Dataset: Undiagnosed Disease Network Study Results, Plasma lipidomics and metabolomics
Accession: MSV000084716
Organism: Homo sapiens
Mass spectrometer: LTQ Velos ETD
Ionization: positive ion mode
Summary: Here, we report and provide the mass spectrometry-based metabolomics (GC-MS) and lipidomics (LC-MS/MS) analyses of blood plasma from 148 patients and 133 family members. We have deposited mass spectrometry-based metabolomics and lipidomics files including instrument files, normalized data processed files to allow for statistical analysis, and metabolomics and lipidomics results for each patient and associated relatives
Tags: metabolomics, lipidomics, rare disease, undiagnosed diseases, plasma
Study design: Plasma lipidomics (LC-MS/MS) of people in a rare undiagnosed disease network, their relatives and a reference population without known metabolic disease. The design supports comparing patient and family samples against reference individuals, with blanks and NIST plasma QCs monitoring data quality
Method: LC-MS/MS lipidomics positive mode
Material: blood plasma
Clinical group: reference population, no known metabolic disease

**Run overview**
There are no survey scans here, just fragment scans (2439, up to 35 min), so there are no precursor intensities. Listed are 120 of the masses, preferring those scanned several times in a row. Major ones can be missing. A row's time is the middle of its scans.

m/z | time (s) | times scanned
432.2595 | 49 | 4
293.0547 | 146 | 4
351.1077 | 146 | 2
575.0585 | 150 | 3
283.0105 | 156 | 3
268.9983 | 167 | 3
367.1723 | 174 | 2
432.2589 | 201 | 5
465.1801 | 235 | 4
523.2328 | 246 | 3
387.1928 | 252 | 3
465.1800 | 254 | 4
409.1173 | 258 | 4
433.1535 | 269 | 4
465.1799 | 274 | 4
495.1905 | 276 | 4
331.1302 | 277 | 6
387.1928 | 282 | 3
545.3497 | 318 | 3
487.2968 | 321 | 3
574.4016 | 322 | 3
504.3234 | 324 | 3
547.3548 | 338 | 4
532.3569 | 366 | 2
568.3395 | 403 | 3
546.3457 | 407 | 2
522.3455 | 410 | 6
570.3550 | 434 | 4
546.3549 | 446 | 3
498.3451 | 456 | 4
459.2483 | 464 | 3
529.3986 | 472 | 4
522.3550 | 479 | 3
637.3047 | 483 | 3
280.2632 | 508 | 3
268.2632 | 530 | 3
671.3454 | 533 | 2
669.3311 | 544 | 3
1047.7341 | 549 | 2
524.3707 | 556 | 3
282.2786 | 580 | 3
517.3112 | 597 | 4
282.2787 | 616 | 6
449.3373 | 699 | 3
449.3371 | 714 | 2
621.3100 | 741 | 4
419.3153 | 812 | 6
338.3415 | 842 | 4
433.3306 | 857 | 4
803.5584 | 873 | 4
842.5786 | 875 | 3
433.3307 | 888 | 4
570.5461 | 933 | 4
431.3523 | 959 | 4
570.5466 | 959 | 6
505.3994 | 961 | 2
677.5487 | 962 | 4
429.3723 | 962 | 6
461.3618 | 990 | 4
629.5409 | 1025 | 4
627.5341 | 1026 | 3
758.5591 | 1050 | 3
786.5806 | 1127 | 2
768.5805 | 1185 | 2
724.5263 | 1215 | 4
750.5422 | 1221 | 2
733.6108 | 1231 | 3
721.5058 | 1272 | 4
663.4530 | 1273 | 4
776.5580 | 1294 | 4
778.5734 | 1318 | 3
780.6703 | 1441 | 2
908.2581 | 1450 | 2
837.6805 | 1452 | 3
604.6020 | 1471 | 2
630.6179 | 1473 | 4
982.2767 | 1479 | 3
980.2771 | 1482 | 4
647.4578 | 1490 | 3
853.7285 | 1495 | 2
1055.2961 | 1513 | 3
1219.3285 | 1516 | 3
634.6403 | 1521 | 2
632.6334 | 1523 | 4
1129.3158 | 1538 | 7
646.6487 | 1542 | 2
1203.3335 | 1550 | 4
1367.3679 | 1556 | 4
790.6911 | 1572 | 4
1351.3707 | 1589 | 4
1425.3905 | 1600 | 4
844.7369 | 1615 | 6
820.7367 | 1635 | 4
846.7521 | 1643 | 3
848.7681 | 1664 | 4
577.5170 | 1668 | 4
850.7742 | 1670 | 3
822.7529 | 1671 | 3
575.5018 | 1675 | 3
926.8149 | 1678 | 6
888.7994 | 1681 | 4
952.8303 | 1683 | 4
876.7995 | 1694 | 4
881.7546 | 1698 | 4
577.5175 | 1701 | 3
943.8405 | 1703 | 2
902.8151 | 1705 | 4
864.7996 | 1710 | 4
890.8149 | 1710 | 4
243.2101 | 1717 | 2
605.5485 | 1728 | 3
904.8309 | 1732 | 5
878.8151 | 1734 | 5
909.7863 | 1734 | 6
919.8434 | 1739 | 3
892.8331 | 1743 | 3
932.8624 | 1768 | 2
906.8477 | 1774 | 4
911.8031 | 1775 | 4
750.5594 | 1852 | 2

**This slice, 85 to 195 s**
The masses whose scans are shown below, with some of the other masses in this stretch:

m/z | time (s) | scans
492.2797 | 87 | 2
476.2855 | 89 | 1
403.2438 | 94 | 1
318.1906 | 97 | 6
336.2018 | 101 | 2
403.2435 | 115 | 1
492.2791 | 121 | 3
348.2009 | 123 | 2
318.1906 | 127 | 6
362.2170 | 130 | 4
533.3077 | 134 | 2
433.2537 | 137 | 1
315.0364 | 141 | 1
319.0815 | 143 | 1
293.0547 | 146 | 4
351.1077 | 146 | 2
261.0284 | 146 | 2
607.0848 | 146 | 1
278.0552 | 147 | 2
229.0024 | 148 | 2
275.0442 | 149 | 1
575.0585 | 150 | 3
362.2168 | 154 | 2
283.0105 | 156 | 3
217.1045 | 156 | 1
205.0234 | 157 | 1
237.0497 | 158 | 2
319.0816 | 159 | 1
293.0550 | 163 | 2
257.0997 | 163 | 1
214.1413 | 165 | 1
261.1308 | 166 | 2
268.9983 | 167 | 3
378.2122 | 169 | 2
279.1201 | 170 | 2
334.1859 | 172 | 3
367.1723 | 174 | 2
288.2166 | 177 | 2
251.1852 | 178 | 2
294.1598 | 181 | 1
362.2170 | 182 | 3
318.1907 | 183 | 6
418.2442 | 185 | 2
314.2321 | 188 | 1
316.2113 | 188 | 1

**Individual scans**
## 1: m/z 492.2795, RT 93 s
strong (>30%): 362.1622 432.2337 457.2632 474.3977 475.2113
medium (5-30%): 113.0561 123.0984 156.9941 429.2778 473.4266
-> Ion formula C23H42NO10+; adduct and structure open. This scan alone may not settle the call. Some main peaks are unassigned, so the spectrum may be mixed.

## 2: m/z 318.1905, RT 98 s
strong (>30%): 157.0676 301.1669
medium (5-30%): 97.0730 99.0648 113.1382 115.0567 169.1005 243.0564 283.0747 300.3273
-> Ion formula C15H28NO6+; adduct and structure open. This scan alone may not settle the call.

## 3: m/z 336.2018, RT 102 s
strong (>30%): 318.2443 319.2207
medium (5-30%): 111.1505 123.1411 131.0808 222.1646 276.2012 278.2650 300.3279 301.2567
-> Ion formula probably C15H30NO7+. This ion alone may not settle the call. Some main peaks are unassigned, so the spectrum may be mixed.

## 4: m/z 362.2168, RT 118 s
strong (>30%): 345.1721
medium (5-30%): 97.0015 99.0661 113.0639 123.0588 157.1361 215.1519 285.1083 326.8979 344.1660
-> Ion formula C17H32NO7+; adduct and structure open. This scan alone may not settle the call. Some main peaks are unassigned, so the spectrum may be mixed.

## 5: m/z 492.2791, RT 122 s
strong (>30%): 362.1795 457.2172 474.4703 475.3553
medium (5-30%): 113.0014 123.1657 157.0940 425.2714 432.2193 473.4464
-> Ion formula C23H42NO10+; adduct and structure open. This scan alone may not settle the call.

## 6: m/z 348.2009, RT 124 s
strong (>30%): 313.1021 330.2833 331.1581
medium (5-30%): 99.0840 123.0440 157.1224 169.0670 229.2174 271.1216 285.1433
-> Ion formula probably C16H30NO7+. This scan alone may not settle the call. Some main peaks are unassigned, so the spectrum may be mixed.

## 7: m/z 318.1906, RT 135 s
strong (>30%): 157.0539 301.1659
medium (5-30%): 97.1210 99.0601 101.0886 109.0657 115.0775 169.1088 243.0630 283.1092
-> Ion formula C15H28NO6+; adduct and structure open. This scan alone may not settle the call.

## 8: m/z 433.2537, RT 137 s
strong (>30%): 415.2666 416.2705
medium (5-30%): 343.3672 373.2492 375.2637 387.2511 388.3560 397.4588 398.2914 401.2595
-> Ion formula probably C20H37N2O8+. This ion alone may not settle the call. Some main peaks are unassigned, so the spectrum may be mixed.

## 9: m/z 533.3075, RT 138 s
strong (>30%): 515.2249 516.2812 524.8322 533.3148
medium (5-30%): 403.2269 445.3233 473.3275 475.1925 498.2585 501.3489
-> Losses from the precursor: NH3 to 516.2812.

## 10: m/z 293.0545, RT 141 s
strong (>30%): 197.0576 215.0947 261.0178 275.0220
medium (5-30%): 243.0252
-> Likely inorganic or metal-containing ion. This scan alone may not settle the call.

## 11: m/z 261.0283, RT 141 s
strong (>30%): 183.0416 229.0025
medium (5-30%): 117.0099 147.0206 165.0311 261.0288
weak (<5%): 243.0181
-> Probably not a sample metabolite as such: calcium adduct ion, CaC8H13O7+.

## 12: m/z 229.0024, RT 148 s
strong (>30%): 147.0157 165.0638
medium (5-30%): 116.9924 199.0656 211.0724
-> Ion formula probably C5H11O6P2+. This ion alone may not settle the call. Some main peaks are unassigned, so the spectrum may be mixed.

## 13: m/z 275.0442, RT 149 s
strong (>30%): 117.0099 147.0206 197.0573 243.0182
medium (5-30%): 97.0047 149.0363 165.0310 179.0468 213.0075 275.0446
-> Probably not a sample metabolite as such: calcium adduct ion, CaC10H14NO4Na+.

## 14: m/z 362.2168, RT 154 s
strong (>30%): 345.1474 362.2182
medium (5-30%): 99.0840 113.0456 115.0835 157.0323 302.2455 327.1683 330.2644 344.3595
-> Ion formula C17H32NO7+; adduct and structure open. This scan alone may not settle the call.

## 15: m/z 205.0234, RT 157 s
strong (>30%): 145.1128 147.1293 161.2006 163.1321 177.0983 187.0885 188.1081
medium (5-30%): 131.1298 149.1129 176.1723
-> No confident match or formula.

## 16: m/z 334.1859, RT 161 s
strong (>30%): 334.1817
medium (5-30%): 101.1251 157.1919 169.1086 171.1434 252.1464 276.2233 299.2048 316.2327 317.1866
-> No annotation.

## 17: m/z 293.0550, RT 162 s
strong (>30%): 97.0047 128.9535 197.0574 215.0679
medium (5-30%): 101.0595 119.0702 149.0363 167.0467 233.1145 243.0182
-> Likely inorganic or metal-containing ion. This scan alone may not settle the call.

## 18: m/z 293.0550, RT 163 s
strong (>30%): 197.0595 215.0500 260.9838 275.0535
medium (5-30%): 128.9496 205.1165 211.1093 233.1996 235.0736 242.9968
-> Likely inorganic or metal-containing ion. This scan alone may not settle the call.

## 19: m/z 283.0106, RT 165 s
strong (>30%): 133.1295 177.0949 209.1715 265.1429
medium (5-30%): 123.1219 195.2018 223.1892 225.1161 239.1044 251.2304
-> No confident match or formula.

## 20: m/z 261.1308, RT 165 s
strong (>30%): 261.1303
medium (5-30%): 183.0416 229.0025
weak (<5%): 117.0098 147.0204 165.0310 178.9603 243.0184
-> Ion formula C10H22NaO6+; adduct and structure open. This ion alone may not settle the call.

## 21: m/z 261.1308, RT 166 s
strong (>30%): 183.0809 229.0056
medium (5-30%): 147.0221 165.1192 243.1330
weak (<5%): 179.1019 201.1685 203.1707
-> Ion formula probably C10H22NaO6+. This ion alone may not settle the call. Some main peaks are unassigned, so the spectrum may be mixed.

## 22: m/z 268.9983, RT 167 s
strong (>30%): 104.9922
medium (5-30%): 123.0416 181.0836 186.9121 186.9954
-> Ion formula probably C10H7Cl2N4O+. This scan alone may not settle the call. Some main peaks are unassigned, so the spectrum may be mixed.

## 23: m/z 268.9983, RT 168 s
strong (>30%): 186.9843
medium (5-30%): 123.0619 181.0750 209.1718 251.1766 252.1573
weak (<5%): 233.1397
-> Ion formula probably C10H7Cl2N4O+. This scan alone may not settle the call.

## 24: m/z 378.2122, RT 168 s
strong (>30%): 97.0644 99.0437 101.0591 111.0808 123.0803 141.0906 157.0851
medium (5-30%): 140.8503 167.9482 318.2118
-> Ion formula probably C17H32NO8+. The call may need more than this one scan.
Possible structures for C17H28O8 [M+NH4]+ (probability):
  C(OCC(COCC1CO1)(COCC1CO1)COCC1CO1)C1CO1 0.13
  none of these 0.87
Annotated peaks:
  m/z 97.0644 C6H9O+
  m/z 99.0437 C5H7O2+
  m/z 101.0591 C5H9O2+
  m/z 111.0808 C7H11O+
  m/z 123.0803 C8H11O+
  m/z 141.0906 C8H13O2+
  m/z 157.0851 C8H13O3+

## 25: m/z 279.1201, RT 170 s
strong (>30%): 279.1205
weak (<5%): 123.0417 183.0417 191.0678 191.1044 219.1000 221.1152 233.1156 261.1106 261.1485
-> Ion formula probably C13H20NaO5+.
Annotated peaks:
  m/z 123.0417 C5H8NaO2+
  m/z 191.0678 C9H12NaO3+
  m/z 191.1044 C10H16NaO2+
  m/z 219.1000 C11H16NaO3+
  m/z 221.1152 C11H18NaO3+
  m/z 233.1156 C12H18NaO3+
  m/z 261.1106 C13H18NaO4+
  m/z 279.1205 C13H20NaO5+ (precursor)

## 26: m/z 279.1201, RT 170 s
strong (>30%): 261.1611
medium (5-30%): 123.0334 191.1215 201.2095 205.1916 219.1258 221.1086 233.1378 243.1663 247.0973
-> Ion formula probably C13H20NaO5+. This scan alone may not settle the call. Some main peaks are unassigned, so the spectrum may be mixed.

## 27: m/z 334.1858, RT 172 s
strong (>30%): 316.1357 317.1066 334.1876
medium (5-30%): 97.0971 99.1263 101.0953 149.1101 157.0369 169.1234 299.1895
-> Ion formula C15H28NO7+; adduct and structure open. This scan alone may not settle the call.

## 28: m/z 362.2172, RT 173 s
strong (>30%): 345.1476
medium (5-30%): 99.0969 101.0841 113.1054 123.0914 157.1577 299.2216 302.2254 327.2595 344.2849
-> Ion formula C17H32NO7+; adduct and structure open. This scan alone may not settle the call.

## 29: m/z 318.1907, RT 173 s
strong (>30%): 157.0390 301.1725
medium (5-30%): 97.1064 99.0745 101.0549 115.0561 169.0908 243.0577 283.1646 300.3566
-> Ion formula C15H28NO6+; adduct and structure open. This scan alone may not settle the call. Some main peaks are unassigned, so the spectrum may be mixed.

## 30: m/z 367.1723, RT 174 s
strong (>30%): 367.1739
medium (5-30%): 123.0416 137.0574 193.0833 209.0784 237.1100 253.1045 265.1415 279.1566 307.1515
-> C17H28NaO7+; most likely C17H28O7 as [M+Na]+. No structure assigned.
Annotated peaks:
  m/z 123.0416 C5H8NaO2+
  m/z 137.0574 C6H10NaO2+
  m/z 193.0833 C9H14NaO3+
  m/z 209.0784 C9H14NaO4+
  m/z 237.1100 C11H18NaO4+
  m/z 253.1045 C11H18NaO5+
  m/z 265.1415 C13H22NaO4+
  m/z 279.1566 C14H24NaO4+
  m/z 307.1515 C15H24NaO5+
  m/z 367.1739 C17H28NaO7+ (precursor)

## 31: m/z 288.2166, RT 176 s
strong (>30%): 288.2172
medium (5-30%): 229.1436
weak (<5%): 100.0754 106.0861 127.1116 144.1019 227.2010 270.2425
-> Ion formula C15H30NO4+; adduct and structure open.
Annotated peaks:
  m/z 100.0754 C5H10NO+
  m/z 106.0861 C4H12NO2+
  m/z 127.1116 C8H15O+
  m/z 144.1019 C7H14NO2+
  m/z 227.2010 C14H27O2+
  m/z 229.1436 C12H21O4+
  m/z 288.2172 C15H30NO4+ (precursor)

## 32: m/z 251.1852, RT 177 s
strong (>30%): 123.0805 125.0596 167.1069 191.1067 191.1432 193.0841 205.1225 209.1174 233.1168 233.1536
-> Ion formula probably C12H27O5+. The call may need more than this one scan.

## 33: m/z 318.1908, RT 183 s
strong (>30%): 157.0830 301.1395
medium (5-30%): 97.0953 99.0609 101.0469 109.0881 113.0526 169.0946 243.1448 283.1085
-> Ion formula C15H28NO6+; adduct and structure open. This scan alone may not settle the call. Some main peaks are unassigned, so the spectrum may be mixed.

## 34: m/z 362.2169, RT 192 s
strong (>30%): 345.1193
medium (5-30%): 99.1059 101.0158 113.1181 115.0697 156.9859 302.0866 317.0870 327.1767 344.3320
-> Ion formula C17H32NO7+; adduct and structure open. This scan alone may not settle the call. Some main peaks are unassigned, so the spectrum may be mixed.

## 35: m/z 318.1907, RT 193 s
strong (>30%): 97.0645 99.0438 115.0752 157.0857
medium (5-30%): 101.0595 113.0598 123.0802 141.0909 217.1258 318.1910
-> C15H28NO6+; most likely C15H24O6 as [M+NH4]+. No structure assigned.
Annotated peaks:
  m/z 97.0645 C6H9O+
  m/z 99.0438 C5H7O2+
  m/z 101.0595 C5H9O2+
  m/z 113.0598 C6H9O2+
  m/z 115.0752 C6H11O2+
  m/z 123.0802 C8H11O+
  m/z 141.0909 C8H13O2+
  m/z 157.0857 C8H13O3+
  m/z 318.1910 C15H28NO6+ (precursor)

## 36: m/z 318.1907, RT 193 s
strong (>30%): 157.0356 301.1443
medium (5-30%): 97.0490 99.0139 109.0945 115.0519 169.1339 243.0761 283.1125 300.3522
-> Ion formula C15H28NO6+; adduct and structure open. This scan alone may not settle the call. Some main peaks are unassigned, so the spectrum may be mixed.

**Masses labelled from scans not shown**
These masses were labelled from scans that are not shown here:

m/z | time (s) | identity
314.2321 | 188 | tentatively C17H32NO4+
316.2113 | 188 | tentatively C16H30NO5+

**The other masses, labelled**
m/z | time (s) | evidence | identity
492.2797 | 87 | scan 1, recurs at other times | probably C23H42NO10+ (the spectrum may be mixed) (perhaps background, or a peak's tail)
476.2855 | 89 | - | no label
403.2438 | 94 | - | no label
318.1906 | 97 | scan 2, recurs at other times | probably C15H28NO6+ (perhaps background, or a peak's tail)
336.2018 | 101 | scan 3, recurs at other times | tentatively C15H30NO7+ (the spectrum may be mixed) (perhaps background, or a peak's tail)
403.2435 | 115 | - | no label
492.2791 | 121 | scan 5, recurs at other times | probably C23H42NO10+ (perhaps background, or a peak's tail)
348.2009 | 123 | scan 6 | tentatively C16H30NO7+ (the spectrum may be mixed)
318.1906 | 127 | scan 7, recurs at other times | probably C15H28NO6+ (perhaps background, or a peak's tail)
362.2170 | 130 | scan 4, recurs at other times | probably C17H32NO7+ (the spectrum may be mixed) (perhaps background, or a peak's tail)
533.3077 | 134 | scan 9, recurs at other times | no label (perhaps background, or a peak's tail)
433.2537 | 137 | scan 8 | tentatively C20H37N2O8+ (the spectrum may be mixed)
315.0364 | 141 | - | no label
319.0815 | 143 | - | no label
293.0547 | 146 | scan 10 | probably an inorganic or metal-containing ion
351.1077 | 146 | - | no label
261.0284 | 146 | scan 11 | probably a calcium adduct ion
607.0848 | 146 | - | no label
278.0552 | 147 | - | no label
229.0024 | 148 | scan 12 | tentatively C5H11O6P2+ (the spectrum may be mixed)
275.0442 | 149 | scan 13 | probably a calcium adduct ion
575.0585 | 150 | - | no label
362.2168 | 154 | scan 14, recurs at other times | probably C17H32NO7+ (perhaps background, or a peak's tail)
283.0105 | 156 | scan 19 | no label
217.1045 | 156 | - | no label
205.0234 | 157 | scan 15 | no label
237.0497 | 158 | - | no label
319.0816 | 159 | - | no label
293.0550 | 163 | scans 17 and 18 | probably an inorganic or metal-containing ion
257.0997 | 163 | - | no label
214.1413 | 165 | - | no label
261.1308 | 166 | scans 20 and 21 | probably C10H22NaO6+
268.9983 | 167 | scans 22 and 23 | tentatively C10H7Cl2N4O+ (the spectrum may be mixed)
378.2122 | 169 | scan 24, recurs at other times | tentatively C17H32NO8+ (perhaps background, or a peak's tail)
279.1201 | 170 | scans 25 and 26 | tentatively C13H20NaO5+
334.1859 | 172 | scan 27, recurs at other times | probably C15H28NO7+ (perhaps background, or a peak's tail)
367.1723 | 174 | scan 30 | probably C17H28O7 [M+Na]+
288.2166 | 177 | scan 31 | C15H30NO4+
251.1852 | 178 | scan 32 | tentatively C12H27O5+
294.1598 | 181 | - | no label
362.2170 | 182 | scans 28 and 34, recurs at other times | probably C17H32NO7+ (perhaps background, or a peak's tail)
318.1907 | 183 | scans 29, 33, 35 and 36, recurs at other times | probably C15H24O6 [M+NH4]+ (perhaps background, or a peak's tail)
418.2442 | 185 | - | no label